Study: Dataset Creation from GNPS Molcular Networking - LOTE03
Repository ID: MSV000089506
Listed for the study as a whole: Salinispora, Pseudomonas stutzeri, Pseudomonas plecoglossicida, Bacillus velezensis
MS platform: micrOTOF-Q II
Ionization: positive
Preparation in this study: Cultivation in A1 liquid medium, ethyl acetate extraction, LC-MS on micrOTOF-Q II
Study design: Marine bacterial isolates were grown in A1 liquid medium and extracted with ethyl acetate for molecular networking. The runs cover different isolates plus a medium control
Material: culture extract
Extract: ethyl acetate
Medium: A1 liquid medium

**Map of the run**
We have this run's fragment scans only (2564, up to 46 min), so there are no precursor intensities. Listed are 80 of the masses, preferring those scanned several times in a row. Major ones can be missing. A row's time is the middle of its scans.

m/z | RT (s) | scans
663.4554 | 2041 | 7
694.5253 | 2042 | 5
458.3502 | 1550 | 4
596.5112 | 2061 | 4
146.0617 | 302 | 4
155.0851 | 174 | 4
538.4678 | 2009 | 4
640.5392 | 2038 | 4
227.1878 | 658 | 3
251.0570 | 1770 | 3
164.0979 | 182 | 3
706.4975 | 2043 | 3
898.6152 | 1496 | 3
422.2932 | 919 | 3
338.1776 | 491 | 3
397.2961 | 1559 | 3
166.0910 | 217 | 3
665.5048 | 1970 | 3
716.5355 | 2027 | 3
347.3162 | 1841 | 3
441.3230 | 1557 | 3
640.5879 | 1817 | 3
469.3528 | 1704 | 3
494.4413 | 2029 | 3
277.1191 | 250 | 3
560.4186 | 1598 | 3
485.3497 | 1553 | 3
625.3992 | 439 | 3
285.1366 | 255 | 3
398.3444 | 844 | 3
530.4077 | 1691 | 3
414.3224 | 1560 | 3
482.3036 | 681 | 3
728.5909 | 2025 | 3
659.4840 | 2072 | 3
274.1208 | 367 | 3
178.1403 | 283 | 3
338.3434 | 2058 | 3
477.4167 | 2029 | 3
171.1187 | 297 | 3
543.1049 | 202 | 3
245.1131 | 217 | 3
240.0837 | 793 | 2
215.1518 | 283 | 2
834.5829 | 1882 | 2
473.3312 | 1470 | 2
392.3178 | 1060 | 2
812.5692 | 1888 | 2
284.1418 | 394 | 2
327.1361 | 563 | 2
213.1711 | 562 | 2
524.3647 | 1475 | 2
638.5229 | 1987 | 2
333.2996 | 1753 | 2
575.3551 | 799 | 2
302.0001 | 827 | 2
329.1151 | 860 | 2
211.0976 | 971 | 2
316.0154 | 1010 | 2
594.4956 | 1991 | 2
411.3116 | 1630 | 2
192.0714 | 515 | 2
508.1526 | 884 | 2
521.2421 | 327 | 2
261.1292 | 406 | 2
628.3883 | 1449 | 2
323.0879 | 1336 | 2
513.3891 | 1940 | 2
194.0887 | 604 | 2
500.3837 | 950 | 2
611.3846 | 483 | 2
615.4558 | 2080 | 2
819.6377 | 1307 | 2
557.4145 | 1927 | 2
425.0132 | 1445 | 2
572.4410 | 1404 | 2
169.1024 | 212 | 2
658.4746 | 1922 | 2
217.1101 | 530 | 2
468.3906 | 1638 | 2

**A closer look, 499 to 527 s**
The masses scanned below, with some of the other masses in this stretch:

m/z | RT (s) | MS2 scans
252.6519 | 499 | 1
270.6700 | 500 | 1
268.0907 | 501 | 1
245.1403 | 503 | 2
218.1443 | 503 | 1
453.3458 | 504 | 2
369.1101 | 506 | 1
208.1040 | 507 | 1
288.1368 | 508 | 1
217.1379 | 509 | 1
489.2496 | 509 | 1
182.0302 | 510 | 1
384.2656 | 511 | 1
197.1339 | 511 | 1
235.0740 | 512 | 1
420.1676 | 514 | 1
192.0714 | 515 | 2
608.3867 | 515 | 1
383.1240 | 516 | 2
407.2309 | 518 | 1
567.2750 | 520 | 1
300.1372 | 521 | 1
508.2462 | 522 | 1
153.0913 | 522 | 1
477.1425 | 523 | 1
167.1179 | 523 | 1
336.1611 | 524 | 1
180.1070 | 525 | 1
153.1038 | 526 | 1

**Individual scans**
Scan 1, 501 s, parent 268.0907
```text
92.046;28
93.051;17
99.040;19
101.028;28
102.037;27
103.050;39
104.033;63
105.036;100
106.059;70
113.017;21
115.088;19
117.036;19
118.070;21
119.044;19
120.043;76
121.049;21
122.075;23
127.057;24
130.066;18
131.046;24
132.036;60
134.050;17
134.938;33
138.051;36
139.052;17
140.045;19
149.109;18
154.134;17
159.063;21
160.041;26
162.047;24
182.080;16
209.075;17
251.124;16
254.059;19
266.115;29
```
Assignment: Fragments with one fitting formula: 130.066 C9H8N+, 115.088 C5H11N2O+, 104.033 C3H6NO3+. No formula scored well. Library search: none.

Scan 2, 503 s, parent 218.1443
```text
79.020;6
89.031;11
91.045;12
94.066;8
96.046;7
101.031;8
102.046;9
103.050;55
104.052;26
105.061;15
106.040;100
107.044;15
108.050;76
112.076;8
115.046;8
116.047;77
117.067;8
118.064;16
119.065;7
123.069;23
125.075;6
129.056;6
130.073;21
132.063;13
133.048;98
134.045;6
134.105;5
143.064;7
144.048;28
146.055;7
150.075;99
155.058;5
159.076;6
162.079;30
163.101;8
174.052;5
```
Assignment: No formula scored well. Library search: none.

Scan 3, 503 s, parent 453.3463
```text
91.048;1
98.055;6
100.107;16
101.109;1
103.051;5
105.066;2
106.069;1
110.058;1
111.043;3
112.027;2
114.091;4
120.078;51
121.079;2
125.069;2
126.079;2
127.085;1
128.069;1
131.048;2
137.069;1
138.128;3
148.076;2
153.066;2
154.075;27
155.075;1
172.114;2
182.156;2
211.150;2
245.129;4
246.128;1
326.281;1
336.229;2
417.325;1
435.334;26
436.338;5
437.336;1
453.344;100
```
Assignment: Neutral losses: H2O to 435.334. Tentative formulas, best first: C24H45N4O4+ 0.37. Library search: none.

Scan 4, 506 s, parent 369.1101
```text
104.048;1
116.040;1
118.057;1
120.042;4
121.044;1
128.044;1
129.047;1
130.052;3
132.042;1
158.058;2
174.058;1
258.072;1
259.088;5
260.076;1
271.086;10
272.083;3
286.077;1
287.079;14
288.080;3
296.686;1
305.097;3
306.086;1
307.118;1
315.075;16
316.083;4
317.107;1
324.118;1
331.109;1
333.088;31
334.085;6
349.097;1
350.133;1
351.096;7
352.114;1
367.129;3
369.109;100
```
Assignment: C19H17N2O6+; most likely C19H16N2O6 as [M+H]+. No structure assigned.
Peak assignments:
259.088 = C17H11N2O+
271.086 = C18H11N2O+
316.083 = C16H14NO6+ loss of C3H3N
333.088 = C19H13N2O4+ loss of 2 H2O
351.096 = C19H15N2O5+ loss of H2O
369.109 = C19H17N2O6+ precursor

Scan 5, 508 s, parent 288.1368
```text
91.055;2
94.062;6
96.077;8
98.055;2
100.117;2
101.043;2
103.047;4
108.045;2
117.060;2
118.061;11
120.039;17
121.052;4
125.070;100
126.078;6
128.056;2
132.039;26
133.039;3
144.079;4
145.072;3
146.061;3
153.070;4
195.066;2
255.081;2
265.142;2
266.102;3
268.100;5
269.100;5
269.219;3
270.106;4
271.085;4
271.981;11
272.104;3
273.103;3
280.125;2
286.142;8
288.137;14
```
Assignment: Tentative composition C15H18N3O3+. This scan alone may not settle the call.
Peak assignments:
118.061 = C3H8N3O2+
125.070 = C6H9N2O+
288.137 = C15H18N3O3+ precursor

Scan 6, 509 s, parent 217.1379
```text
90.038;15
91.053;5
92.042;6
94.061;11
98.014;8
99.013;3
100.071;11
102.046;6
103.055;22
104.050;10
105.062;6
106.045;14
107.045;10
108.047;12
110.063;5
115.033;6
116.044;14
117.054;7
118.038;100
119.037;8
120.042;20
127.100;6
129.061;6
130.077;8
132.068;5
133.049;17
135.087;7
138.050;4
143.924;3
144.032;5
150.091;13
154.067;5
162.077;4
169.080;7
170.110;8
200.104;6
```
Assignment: No formula scored well. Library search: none.

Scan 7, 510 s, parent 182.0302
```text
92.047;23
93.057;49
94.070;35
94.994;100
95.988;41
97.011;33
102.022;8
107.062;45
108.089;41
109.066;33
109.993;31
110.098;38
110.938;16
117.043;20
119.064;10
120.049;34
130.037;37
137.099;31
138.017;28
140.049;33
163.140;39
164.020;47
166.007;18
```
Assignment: Neutral losses: H2O to 164.020. No formula scored well. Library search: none.

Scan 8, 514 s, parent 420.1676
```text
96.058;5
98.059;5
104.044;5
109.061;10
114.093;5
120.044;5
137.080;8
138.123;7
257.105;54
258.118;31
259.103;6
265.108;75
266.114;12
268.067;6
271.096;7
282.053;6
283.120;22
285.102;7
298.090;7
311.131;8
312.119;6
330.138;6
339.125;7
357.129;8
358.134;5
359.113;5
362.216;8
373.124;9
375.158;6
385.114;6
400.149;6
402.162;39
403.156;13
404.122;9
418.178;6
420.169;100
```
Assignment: Fragments with one fitting formula: 114.093 C6H12NO+. No formula scored well. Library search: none.

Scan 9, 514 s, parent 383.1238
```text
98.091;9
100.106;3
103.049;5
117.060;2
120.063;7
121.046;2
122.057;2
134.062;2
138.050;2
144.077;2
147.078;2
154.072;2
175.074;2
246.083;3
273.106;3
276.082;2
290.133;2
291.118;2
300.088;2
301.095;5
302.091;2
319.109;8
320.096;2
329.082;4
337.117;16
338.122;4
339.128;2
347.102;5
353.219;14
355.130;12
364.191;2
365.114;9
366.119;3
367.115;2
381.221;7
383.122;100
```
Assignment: Neutral losses: H2O to 365.114, CO to 355.130, CH2O2 to 337.117, CH2O2 + H2O to 319.109. No formula scored well. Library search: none.

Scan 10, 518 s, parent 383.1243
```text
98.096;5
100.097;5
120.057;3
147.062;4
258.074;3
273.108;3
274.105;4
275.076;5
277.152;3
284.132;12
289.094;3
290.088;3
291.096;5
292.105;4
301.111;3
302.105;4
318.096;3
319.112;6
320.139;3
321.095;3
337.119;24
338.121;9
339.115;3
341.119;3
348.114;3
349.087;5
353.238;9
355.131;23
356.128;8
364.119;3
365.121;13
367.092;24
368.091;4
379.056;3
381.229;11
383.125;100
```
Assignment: Neutral losses: CH2O2 to 337.119. Fragments with one fitting formula: 98.096 C6H12N+. No formula scored well. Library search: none.

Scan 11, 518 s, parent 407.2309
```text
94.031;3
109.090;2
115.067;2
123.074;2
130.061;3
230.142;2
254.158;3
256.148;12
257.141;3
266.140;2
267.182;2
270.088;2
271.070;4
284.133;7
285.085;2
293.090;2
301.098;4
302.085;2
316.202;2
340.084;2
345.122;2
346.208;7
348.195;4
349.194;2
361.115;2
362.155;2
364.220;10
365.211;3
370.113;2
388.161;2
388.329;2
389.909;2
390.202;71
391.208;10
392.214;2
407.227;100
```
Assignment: Tentative composition C20H31N4O5+.
Peak assignments:
130.061 = C4H8N3O2+
348.195 = C18H26N3O4+ loss of C2H5NO
390.202 = C20H28N3O5+ loss of NH3
407.227 = C20H31N4O5+ precursor

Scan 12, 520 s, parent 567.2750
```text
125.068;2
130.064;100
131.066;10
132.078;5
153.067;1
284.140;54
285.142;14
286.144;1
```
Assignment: The ion is C32H35N6O4+.
Peak assignments:
132.078 = C4H10N3O2+
284.140 = C16H18N3O2+

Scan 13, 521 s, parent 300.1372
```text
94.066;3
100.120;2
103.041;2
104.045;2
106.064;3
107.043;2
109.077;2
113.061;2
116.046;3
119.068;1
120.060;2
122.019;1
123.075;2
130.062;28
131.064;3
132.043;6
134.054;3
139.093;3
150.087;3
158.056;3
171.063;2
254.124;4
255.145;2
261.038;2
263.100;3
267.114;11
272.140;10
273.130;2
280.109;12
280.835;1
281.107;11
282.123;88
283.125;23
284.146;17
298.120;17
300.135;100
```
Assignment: C16H18N3O3+; most likely C16H17N3O3 as [M+H]+. No structure assigned. This scan alone may not settle the call.
Ranked candidates for C16H17N3O3 [M+H]+:
O=C1C2CC3(O)c4ccccc4NC3N2C(=O)C2CCCN12: 18%
O=C1NC(CC23OC2Nc2ccccc23)C(=O)N2CCCC12 (in silico): 5%
CC12CCC(=O)N1C(Cc1c[nH]c3ccccc13)C(=O)N2O: 3%
not listed: 74%
Peak assignments:
130.062 = C4H8N3O2+
132.043 = C8H6NO+
272.140 = C15H18N3O2+ loss of CO
282.123 = C16H16N3O2+ loss of H2O
300.135 = C16H18N3O3+ precursor

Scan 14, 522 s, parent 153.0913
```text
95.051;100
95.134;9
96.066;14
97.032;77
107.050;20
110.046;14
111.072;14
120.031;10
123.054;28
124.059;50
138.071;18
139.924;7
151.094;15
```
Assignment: C9H13O2+; most likely C9H12O2 as [M+H]+. No structure assigned. Some main peaks are unassigned, so the spectrum may be mixed.

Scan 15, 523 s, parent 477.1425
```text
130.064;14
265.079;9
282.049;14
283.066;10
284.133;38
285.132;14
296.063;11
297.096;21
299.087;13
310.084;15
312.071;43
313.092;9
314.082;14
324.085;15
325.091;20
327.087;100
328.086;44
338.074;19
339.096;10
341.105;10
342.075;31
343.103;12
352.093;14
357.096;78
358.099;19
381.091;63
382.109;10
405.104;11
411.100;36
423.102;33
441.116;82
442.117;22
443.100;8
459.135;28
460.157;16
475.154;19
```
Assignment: C23H25O11+; most likely C23H24O11 as [M+H]+. No structure assigned.
Peak assignments:
283.066 = C9H15O10+
297.096 = C14H17O7+
313.092 = C14H17O8+
325.091 = C15H17O8+
327.087 = C18H15O6+
343.103 = C15H19O9+
357.096 = C19H17O7+
441.116 = C23H21O9+ loss of 2 H2O
443.100 = C22H19O10+

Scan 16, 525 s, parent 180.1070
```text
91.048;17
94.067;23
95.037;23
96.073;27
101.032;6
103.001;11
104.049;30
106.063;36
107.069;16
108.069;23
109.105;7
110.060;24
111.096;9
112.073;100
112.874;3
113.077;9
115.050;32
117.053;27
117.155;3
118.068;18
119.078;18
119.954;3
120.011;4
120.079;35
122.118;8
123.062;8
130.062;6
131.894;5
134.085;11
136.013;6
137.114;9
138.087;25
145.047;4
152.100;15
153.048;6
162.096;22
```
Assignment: Neutral losses: H2O to 162.096. No formula scored well. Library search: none.

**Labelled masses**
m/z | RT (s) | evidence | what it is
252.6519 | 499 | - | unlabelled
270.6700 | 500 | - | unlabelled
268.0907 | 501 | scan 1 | unlabelled
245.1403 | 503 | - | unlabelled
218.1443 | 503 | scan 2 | unlabelled
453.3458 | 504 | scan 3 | unlabelled
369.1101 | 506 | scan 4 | probably C19H16N2O6 [M+H]+
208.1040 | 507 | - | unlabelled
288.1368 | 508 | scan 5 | tentatively C15H18N3O3+
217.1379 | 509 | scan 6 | unlabelled
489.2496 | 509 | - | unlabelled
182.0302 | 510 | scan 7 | unlabelled
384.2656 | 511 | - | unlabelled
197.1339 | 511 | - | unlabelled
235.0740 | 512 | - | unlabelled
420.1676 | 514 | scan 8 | unlabelled
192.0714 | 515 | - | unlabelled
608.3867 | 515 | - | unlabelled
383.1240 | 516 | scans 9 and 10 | unlabelled
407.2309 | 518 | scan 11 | tentatively C20H31N4O5+
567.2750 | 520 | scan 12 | C32H35N6O4+
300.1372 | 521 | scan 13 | probably C16H17N3O3 [M+H]+
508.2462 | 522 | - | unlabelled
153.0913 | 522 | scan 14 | probably C9H12O2 [M+H]+ (the spectrum may be mixed)
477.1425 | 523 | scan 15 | probably C23H24O11 [M+H]+
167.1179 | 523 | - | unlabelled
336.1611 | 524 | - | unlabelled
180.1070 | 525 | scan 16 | unlabelled
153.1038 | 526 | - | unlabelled